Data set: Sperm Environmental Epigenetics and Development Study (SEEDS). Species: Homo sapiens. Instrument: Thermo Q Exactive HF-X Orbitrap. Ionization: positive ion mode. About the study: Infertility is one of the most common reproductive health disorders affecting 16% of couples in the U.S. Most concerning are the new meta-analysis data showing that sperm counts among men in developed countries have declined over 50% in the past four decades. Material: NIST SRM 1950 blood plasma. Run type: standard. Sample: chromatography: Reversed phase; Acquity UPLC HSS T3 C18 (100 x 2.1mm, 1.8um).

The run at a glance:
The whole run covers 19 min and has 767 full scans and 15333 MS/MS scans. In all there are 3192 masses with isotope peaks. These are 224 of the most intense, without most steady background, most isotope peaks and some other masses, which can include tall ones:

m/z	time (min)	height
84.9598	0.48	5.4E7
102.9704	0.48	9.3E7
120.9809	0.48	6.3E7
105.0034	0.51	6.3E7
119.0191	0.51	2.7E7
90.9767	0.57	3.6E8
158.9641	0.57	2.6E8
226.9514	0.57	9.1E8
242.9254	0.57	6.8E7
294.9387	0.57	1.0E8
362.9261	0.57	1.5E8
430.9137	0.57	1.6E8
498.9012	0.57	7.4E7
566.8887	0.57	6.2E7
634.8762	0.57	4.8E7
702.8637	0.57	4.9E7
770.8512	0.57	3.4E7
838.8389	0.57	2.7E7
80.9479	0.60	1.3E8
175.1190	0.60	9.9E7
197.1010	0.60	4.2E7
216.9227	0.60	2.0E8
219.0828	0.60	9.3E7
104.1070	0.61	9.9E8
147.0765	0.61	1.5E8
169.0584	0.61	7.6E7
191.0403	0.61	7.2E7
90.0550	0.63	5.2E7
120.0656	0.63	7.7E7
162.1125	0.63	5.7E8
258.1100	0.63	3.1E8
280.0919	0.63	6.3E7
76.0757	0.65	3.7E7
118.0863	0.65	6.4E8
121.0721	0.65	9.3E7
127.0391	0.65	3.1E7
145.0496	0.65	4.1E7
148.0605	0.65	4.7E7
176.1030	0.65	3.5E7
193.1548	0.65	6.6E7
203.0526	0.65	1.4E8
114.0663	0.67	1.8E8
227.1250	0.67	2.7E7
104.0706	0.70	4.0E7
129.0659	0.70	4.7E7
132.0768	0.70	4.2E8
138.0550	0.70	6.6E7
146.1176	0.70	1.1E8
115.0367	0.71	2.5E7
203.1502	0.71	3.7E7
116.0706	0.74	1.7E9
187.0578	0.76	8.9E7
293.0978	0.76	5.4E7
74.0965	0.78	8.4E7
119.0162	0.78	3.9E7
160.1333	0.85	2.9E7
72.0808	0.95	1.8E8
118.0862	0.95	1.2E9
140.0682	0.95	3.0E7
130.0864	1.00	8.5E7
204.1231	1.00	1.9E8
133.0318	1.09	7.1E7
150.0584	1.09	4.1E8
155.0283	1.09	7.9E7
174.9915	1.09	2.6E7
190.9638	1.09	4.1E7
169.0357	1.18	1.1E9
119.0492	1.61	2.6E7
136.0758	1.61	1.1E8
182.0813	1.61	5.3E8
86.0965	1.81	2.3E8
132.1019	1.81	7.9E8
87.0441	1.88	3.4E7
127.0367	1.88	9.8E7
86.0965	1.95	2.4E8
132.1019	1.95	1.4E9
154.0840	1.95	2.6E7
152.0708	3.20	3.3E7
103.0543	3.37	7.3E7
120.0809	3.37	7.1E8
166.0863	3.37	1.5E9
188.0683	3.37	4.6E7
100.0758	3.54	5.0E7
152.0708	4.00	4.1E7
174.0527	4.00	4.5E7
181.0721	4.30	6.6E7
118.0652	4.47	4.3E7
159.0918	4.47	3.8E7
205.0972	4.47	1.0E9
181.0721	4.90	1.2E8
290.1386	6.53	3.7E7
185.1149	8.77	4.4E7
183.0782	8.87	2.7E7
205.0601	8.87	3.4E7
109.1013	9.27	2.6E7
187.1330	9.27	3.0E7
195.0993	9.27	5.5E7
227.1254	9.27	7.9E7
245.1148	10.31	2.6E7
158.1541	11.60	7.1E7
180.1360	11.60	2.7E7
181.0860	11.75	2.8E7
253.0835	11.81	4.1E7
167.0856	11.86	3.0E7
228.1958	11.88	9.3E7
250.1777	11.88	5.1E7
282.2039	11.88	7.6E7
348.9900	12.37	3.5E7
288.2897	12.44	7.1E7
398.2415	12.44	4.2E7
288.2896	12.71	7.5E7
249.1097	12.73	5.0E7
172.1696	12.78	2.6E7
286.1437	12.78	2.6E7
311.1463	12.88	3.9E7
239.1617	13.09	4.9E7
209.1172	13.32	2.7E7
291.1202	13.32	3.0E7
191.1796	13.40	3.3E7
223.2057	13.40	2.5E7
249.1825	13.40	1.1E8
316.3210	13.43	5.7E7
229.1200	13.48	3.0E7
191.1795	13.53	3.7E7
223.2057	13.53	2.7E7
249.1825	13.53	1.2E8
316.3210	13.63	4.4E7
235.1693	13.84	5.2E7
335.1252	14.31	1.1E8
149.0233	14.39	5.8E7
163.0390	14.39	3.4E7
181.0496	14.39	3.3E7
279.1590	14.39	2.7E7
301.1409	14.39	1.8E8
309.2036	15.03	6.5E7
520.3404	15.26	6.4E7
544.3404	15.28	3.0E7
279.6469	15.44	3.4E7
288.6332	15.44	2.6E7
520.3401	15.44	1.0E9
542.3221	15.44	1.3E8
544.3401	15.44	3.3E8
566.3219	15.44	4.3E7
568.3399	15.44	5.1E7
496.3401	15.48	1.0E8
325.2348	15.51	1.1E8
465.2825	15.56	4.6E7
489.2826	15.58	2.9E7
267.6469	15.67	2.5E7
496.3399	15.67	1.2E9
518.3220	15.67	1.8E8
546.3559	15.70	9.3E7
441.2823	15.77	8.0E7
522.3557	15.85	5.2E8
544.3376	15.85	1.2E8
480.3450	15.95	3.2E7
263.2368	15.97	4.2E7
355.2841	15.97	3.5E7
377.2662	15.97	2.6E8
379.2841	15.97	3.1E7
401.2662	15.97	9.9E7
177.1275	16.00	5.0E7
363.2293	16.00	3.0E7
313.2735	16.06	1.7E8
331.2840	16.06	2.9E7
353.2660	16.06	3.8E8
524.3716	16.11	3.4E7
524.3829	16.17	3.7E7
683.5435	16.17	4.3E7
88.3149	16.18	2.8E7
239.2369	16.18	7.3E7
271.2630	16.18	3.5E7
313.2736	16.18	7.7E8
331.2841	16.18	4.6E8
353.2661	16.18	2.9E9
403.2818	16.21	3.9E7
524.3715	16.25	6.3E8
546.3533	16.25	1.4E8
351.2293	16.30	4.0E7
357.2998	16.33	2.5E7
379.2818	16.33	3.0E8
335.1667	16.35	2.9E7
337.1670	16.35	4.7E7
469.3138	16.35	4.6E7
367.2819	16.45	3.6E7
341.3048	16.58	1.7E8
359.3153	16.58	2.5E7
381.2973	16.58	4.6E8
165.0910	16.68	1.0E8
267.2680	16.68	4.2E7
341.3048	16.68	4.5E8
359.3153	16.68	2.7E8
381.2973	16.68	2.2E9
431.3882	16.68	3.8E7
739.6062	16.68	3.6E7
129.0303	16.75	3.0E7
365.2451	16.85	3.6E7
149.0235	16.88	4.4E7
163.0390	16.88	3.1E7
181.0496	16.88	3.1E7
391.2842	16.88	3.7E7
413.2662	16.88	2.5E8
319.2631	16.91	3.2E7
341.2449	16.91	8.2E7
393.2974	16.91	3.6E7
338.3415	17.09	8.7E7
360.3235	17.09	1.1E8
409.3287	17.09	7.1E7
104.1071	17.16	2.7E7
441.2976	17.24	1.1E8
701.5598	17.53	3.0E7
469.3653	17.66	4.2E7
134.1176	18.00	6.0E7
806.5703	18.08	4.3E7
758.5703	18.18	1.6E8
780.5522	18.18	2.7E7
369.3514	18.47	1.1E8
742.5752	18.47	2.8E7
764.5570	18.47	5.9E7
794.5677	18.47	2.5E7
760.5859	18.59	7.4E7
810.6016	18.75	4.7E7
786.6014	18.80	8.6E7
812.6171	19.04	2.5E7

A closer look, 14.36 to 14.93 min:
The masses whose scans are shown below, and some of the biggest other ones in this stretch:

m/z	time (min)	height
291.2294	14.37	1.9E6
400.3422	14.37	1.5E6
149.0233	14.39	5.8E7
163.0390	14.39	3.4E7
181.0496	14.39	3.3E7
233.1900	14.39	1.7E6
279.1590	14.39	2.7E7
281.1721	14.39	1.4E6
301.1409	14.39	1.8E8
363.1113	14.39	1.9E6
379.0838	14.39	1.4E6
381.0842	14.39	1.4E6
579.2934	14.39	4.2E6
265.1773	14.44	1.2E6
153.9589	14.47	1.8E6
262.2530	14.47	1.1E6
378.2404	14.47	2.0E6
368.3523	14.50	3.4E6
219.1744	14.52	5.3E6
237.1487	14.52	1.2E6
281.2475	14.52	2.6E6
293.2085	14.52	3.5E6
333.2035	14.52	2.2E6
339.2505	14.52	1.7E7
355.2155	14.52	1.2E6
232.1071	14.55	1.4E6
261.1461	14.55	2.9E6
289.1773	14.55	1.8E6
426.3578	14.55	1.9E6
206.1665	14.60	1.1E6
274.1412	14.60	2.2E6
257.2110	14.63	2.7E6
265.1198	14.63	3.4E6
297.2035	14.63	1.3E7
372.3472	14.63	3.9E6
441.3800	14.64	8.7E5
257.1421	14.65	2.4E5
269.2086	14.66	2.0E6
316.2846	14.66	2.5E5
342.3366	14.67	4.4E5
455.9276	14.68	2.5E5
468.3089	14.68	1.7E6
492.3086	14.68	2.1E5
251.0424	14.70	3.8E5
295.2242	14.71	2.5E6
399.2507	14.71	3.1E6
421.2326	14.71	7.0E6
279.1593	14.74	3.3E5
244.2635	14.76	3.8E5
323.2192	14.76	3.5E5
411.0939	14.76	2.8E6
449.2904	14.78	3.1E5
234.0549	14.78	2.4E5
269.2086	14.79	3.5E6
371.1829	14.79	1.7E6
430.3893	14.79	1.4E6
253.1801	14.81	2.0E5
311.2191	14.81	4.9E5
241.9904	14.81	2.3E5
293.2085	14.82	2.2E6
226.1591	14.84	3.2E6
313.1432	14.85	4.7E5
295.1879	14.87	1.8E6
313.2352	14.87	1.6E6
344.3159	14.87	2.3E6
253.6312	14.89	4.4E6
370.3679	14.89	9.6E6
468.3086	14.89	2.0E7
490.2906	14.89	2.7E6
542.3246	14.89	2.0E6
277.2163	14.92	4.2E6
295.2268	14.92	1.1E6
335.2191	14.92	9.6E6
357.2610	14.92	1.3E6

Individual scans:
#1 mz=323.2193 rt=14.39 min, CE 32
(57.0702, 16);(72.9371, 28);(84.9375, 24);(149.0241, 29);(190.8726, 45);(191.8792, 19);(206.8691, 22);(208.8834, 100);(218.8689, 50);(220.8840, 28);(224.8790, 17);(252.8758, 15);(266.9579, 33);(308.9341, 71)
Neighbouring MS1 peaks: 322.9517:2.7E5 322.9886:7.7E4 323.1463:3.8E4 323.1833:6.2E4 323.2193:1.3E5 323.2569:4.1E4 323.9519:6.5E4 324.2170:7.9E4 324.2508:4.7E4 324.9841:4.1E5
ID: Small ions: 57.0702 C4H9+. Formula: undetermined. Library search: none. The spectrum may be mixed.

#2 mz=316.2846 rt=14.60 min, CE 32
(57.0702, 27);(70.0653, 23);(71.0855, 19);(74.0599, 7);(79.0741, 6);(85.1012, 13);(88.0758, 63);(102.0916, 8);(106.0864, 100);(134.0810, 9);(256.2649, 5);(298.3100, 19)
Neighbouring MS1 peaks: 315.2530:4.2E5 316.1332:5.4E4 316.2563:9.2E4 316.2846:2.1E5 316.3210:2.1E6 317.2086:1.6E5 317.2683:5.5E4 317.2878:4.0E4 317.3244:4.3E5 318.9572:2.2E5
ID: C18H38NO3+; most likely C18H37NO3 as [M+H]+. No structure assigned. The spectrum may be mixed.
Candidates for C18H37NO3 [M+H]+, with the chance of each: N,N-bis(2-hydroxyethyl)tetradecanamide, CCCCCCCCCCCCCC(=O)N(CCO)CCO: 0.25 | not listed: 0.75

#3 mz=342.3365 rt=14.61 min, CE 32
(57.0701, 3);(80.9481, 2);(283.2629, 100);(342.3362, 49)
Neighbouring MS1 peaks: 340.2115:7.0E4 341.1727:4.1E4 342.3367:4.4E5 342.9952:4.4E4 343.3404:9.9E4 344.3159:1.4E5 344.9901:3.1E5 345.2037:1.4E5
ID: Losses from the precursor: C3H9N to 283.2629. [M]+ of C21H44NO2; a weak lead is hexadecanoylcholine, CCCCCCCCCCCCCCCC(=O)OCC[N+](C)(C)C or something close to it. Likely class: Organonitrogen compounds.
Candidates for C21H44NO2 [M]+, with the chance of each: hexadecanoylcholine, CCCCCCCCCCCCCCCC(=O)OCC[N+](C)(C)C: 0.41 | not listed: 0.59

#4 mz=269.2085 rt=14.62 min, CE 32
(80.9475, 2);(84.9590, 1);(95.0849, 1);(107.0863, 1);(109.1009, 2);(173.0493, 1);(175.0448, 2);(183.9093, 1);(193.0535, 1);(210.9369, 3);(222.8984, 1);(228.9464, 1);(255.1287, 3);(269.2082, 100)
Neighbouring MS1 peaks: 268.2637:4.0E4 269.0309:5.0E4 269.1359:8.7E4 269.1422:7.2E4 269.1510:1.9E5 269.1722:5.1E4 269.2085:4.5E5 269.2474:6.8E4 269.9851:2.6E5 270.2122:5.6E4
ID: Formula: undetermined. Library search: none. The spectrum may be mixed.

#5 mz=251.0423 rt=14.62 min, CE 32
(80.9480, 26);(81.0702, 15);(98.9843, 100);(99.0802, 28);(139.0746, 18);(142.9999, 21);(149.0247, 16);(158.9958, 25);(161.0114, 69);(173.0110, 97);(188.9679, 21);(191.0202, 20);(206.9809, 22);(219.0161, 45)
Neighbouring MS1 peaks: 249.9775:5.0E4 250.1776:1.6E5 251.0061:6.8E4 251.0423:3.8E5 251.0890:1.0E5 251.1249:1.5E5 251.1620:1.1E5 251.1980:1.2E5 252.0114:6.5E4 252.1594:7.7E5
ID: Likely metal adduct ion. The spectrum may be mixed.

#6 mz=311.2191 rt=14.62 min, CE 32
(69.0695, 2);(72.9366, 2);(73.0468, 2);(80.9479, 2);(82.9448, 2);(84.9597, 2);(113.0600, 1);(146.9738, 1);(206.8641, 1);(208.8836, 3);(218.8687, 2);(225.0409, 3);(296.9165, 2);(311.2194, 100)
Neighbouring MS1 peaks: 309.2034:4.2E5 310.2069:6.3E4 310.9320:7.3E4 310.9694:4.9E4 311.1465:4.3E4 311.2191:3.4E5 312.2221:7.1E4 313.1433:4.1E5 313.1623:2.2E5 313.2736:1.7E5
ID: Ion formula probably C16H32NaO4+. A better scan would help confirm this.

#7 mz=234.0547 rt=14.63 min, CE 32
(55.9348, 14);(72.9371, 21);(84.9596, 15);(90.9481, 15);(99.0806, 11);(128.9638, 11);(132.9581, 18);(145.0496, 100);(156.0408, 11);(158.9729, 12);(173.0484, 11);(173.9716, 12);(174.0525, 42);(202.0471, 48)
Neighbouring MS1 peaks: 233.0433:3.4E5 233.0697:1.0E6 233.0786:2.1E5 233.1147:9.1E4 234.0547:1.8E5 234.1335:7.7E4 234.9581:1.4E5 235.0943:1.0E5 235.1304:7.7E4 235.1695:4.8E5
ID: Small ions: 145.0496 C6H9O4+, 99.0806 C6H11O+. Formula: undetermined. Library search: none.

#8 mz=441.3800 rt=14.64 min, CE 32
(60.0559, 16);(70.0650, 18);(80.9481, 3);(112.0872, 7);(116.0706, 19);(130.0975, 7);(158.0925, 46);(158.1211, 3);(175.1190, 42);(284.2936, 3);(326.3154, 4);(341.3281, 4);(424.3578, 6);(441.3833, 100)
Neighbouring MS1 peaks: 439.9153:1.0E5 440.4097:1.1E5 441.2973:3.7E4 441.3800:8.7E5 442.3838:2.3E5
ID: Level 3: C24H48N4O3 | [M+H]+ | CCCCCCCCCCCCCCCCCC(=O)NC(CCCN=C(N)N)C(=O)O or isomer The spectrum does not place double bonds or branches.

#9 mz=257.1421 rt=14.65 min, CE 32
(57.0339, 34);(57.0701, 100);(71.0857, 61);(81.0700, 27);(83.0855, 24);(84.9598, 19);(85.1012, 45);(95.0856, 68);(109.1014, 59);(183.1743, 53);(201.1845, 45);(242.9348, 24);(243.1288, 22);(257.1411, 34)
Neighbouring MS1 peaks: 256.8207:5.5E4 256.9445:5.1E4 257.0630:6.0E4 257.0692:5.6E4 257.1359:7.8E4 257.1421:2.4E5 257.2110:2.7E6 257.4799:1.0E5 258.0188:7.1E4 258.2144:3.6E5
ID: Small ions: 109.1014 C8H13+, 95.0856 C7H11+, 85.1012 C6H13+, 71.0857 C5H11+, 57.0701 C4H9+. Formula: undetermined. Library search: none. The spectrum may be mixed.

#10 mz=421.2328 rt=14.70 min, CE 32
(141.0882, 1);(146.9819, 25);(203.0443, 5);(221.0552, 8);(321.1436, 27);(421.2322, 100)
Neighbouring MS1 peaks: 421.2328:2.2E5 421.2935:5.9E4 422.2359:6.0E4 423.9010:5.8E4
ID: C18H39NaO7P+; most likely C18H39O7P as [M+Na]+. No structure assigned. Likely class: Organic phosphoric acids and derivatives.
Candidates for C18H39O7P [M+Na]+, with the chance of each: Tri(butoxyethyl)phosphate, CCCCOCCOP(=O)(OCCOCCCC)OCCOCCCC: 0.17 | not listed: 0.83

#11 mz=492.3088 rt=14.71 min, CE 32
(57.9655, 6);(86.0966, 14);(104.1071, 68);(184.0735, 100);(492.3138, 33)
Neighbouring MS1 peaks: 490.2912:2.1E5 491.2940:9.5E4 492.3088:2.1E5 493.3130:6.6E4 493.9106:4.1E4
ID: A weak lead: LPC 16:2, C24H46NO7P, [M+H]+.

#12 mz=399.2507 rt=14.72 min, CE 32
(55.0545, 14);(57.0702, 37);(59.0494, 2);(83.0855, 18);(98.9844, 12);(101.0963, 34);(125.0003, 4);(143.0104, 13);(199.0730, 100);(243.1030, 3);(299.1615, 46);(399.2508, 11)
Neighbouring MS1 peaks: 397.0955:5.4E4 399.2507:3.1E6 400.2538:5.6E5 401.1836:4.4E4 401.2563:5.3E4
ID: Comes out with scan 10, and the two masses fit one molecule, C18H39O7P, as [M+Na]+ there and [M+H]+ here. Best structure, with high confidence: Tri(butoxyethyl)phosphate, CCCCOCCOP(=O)(OCCOCCCC)OCCOCCCC (C18H39O7P, [M+H]+). Likely class: Organic phosphoric acids and derivatives.
Candidates for C18H39O7P [M+H]+, with the chance of each: Tri(butoxyethyl)phosphate, CCCCOCCOP(=O)(OCCOCCCC)OCCOCCCC: 0.97 | not listed: 0.03

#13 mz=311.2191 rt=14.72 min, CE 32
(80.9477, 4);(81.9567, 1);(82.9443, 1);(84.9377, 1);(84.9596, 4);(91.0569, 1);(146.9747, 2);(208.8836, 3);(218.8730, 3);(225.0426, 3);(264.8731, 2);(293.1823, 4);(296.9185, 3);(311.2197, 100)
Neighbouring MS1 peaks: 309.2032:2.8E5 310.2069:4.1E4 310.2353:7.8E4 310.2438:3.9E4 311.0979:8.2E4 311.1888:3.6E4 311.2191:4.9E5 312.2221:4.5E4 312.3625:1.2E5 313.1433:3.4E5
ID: Ion formula probably C16H32NaO4+. A better scan would help confirm this.

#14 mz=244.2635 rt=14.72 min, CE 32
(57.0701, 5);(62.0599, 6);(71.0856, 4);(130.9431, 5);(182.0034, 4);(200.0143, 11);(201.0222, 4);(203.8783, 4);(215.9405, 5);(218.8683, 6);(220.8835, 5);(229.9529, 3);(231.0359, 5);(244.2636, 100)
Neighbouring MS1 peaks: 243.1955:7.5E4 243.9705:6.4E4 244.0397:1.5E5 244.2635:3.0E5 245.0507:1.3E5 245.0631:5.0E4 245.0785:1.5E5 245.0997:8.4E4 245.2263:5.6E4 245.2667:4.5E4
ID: C15H34NO+; most likely C15H33NO as [M+H]+. No structure assigned.

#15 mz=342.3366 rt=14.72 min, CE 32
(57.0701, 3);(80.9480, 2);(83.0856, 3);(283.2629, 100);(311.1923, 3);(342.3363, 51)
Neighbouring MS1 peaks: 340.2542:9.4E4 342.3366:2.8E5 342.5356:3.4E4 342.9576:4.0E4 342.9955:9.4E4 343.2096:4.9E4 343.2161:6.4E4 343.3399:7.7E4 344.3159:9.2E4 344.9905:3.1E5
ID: Losses from the precursor: C3H9N to 283.2629. [M]+ of C21H44NO2; a weak lead is hexadecanoylcholine, CCCCCCCCCCCCCCCC(=O)OCC[N+](C)(C)C or something close to it. Likely class: Organonitrogen compounds.
Candidates for C21H44NO2 [M]+, with the chance of each: hexadecanoylcholine, CCCCCCCCCCCCCCCC(=O)OCC[N+](C)(C)C: 0.41 | not listed: 0.59

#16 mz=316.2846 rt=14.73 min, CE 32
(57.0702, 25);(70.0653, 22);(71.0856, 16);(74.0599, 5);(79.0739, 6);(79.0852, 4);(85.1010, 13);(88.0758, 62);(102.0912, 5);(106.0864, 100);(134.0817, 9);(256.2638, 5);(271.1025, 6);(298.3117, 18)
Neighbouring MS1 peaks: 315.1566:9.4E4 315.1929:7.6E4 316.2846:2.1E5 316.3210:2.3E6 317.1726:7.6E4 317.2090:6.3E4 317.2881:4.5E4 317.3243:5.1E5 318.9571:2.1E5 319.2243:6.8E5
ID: C18H38NO3+; most likely C18H37NO3 as [M+H]+. No structure assigned. The spectrum may be mixed.
Candidates for C18H37NO3 [M+H]+, with the chance of each: N,N-bis(2-hydroxyethyl)tetradecanamide, CCCCCCCCCCCCCC(=O)N(CCO)CCO: 0.25 | not listed: 0.75

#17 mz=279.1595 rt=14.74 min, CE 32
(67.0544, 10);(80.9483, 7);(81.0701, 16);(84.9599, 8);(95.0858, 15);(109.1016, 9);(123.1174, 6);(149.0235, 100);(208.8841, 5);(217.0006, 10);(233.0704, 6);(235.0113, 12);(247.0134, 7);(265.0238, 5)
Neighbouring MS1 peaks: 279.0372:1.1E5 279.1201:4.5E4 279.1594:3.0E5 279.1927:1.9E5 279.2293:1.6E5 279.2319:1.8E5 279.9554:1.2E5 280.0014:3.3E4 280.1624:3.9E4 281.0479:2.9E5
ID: [M+H]+ of C16H22O4; a weak lead is Dibutyl phthalate, CCCCOC(=O)c1ccccc1C(=O)OCCCC or something close to it. Likely class: Benzene and substituted derivatives. The spectrum may be mixed.
Candidates for C16H22O4 [M+H]+, with the chance of each: Dibutyl phthalate, CCCCOC(=O)c1ccccc1C(=O)OCCCC: 0.10 | Diisobutyl phthalate, CC(C)COC(=O)c1ccccc1C(=O)OCC(C)C: 0.04 | not listed: 0.86

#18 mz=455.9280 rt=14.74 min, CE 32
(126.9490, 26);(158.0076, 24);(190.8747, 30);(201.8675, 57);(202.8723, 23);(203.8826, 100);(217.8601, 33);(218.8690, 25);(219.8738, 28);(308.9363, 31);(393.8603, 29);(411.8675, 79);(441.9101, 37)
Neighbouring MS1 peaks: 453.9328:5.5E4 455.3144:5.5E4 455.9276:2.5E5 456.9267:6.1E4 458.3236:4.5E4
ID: Likely inorganic or metal-containing ion.

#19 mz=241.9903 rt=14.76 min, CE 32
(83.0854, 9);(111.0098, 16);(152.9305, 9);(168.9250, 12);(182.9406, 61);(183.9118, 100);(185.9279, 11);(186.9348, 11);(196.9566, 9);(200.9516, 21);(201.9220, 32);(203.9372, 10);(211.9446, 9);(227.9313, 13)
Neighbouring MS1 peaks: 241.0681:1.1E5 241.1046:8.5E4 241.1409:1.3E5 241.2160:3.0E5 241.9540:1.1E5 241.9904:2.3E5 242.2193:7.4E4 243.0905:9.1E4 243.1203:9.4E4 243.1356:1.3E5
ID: Likely inorganic or metal-containing ion. The spectrum may be mixed.

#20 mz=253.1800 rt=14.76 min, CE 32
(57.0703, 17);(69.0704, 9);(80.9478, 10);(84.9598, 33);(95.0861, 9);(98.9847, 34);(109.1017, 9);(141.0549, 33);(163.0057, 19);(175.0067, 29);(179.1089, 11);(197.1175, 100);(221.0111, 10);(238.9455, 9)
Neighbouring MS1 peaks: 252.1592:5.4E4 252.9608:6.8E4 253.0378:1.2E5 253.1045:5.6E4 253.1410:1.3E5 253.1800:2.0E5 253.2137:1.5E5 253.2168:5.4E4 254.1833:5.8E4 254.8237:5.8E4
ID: Losses from the precursor: C4H8 to 197.1175. Ion formula probably C15H25O3+. The spectrum may be mixed.

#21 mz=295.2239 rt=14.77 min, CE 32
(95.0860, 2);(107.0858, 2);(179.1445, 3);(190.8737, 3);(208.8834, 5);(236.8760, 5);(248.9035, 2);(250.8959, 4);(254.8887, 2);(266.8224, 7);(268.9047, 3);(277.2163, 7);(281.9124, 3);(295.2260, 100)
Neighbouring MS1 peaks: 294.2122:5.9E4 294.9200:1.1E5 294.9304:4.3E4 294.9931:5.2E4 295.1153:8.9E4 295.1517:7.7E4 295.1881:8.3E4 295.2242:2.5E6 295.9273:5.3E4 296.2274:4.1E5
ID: Small ions: 95.0860 C7H11+. Formula: undetermined. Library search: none.

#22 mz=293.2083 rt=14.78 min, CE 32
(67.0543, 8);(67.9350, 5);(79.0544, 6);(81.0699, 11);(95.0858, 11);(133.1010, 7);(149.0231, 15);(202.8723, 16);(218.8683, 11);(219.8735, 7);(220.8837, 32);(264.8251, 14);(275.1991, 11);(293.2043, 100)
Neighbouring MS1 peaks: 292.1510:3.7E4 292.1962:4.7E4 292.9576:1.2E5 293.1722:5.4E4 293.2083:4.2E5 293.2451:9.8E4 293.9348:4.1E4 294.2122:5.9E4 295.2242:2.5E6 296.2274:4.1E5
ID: Likely inorganic or metal-containing ion. A better scan would help confirm this.

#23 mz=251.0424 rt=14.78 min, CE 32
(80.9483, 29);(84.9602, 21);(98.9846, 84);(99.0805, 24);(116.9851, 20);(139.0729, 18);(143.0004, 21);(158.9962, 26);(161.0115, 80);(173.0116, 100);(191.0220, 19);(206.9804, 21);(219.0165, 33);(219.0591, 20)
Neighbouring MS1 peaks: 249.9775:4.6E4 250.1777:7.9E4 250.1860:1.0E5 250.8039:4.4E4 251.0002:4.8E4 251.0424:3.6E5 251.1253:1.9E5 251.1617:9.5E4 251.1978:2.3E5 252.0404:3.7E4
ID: Likely metal adduct ion. The spectrum may be mixed.

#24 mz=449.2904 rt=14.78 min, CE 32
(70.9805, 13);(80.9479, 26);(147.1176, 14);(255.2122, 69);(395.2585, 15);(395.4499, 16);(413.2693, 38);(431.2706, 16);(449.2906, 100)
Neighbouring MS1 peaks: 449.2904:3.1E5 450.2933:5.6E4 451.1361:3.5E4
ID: Losses from the precursor: 2 H2O to 413.2693, 3 H2O to 395.2585. Ion formula probably C26H41O6+. A better scan would help confirm this.

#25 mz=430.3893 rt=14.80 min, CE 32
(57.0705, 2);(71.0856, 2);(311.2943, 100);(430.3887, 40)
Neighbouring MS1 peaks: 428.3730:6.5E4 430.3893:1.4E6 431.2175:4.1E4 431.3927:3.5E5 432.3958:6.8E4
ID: The ion is C25H52NO4+. Likely class: Fatty Acyls.

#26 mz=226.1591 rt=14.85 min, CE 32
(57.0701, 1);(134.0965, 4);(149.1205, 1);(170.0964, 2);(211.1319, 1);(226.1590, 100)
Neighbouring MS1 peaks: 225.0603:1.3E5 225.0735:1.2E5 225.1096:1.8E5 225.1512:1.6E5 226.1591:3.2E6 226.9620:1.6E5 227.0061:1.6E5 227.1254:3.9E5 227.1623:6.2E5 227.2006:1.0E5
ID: The ion is C16H20N+. Likely class: Benzene and substituted derivatives.

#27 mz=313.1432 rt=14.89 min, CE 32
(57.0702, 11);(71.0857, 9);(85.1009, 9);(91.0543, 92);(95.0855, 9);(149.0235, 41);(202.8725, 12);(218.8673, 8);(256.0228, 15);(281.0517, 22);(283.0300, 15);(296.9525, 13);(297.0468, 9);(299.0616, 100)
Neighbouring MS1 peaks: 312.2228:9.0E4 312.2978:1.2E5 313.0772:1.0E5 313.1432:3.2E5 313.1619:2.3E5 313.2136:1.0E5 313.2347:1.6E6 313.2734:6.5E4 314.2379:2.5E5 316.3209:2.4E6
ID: Small ions: 95.0855 C7H11+, 91.0543 C7H7+, 85.1009 C6H13+, 71.0857 C5H11+, 57.0702 C4H9+. Often a marker: 91.0543 (benzyl or tropylium); isomers are possible. Formula: undetermined. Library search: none. The spectrum may be mixed.

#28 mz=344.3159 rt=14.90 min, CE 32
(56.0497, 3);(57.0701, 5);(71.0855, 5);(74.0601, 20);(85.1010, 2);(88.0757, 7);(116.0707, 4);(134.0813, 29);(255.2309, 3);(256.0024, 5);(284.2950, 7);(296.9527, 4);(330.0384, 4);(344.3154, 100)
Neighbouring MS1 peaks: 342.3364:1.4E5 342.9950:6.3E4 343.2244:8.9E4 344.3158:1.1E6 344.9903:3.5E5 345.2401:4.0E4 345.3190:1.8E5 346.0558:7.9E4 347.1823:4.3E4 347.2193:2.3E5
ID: Losses from the precursor: C2H4O2 to 284.2950. The ion is C20H42NO3+. A better scan would help confirm this.

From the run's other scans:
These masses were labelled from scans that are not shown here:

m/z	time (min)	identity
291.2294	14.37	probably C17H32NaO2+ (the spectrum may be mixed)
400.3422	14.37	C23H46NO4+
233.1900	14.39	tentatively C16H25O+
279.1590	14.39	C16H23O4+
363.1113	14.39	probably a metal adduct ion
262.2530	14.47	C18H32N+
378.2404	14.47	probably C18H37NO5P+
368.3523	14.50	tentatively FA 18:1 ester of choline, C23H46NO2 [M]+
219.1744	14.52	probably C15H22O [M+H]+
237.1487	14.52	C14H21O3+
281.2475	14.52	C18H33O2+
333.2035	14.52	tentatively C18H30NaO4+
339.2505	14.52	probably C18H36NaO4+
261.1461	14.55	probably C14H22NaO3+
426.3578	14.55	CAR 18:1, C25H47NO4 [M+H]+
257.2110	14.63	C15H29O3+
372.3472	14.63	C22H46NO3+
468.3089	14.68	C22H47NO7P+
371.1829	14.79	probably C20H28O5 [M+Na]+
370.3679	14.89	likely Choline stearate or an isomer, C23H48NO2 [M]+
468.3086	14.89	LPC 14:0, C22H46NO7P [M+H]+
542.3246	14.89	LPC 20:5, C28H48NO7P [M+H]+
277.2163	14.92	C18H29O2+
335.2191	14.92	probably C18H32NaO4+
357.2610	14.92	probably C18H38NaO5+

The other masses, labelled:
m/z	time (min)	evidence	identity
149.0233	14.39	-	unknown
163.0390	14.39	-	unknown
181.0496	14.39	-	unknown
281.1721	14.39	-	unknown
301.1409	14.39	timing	probably [M+Na]+ of the molecule that gives 279.1590 (C16H22O4)
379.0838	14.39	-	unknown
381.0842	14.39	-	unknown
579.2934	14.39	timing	probably [2M+Na]+ of the molecule that gives 279.1590 (C16H22O4)
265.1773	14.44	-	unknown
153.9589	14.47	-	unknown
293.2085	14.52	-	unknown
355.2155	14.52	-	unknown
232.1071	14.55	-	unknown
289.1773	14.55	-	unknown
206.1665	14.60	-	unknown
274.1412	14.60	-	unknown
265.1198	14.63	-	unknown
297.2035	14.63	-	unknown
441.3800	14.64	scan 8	tentatively CCCCCCCCCCCCCCCCCC(=O)NC(CCCN=C(N)N)C(=O)O or an isomer, C24H48N4O3 [M+H]+
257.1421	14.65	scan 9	unknown
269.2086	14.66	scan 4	unknown
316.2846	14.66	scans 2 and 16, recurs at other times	probably C18H37NO3 [M+H]+ (the spectrum may be mixed) (perhaps background, or a peak's tail)
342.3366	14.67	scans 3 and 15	tentatively hexadecanoylcholine or an isomer, C21H44NO2 [M]+
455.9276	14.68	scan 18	probably an inorganic or metal-containing ion
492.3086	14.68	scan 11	tentatively LPC 16:2, C24H46NO7P [M+H]+
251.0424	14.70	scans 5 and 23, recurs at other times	probably a metal adduct ion (perhaps background, or a peak's tail)
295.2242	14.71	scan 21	unknown
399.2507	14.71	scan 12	Tri(butoxyethyl)phosphate, C18H39O7P [M+H]+, usually a lab contaminant
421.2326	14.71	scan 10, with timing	probably [M+Na]+ of the molecule that gives 399.2507 (Tri(butoxyethyl)phosphate), usually a lab contaminant
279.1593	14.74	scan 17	tentatively Dibutyl phthalate or an isomer, C16H22O4 [M+H]+ (the spectrum may be mixed), usually a lab contaminant
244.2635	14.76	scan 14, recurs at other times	probably C15H33NO [M+H]+ (perhaps background, or a peak's tail)
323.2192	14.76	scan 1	unknown
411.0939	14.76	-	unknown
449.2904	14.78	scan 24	tentatively C26H41O6+
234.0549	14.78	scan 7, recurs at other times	unknown (perhaps background, or a peak's tail)
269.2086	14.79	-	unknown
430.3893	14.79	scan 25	C25H52NO4+
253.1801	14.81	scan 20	tentatively C15H25O3+ (the spectrum may be mixed)
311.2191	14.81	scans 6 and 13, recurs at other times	tentatively C16H32NaO4+ (perhaps background, or a peak's tail)
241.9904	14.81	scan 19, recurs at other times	probably an inorganic or metal-containing ion (perhaps background, or a peak's tail)
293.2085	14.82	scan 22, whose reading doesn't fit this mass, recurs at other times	unknown (perhaps background, or a peak's tail)
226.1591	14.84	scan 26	C16H20N+
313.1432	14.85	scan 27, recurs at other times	unknown (perhaps background, or a peak's tail)
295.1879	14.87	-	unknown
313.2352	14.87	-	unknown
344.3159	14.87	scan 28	probably C20H42NO3+
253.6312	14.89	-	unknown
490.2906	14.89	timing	probably [M+Na]+ of the molecule that gives 468.3086 (LPC 14:0)
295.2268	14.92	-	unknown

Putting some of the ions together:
- At 14.39 min, 3 masses probably come from one molecule, C16H22O4: 279.1590 [M+H]+, 301.1409 [M+Na]+ and 579.2934 [2M+Na]+.
- At 14.71 min, 2 masses probably come from one molecule, Tri(butoxyethyl)phosphate (C18H39O7P), usually a lab contaminant: 399.2507 [M+H]+ and 421.2326 [M+Na]+.
- At 14.89 min, 2 masses probably come from one molecule, LPC 14:0 (C22H46NO7P): 468.3086 [M+H]+ and 490.2906 [M+Na]+.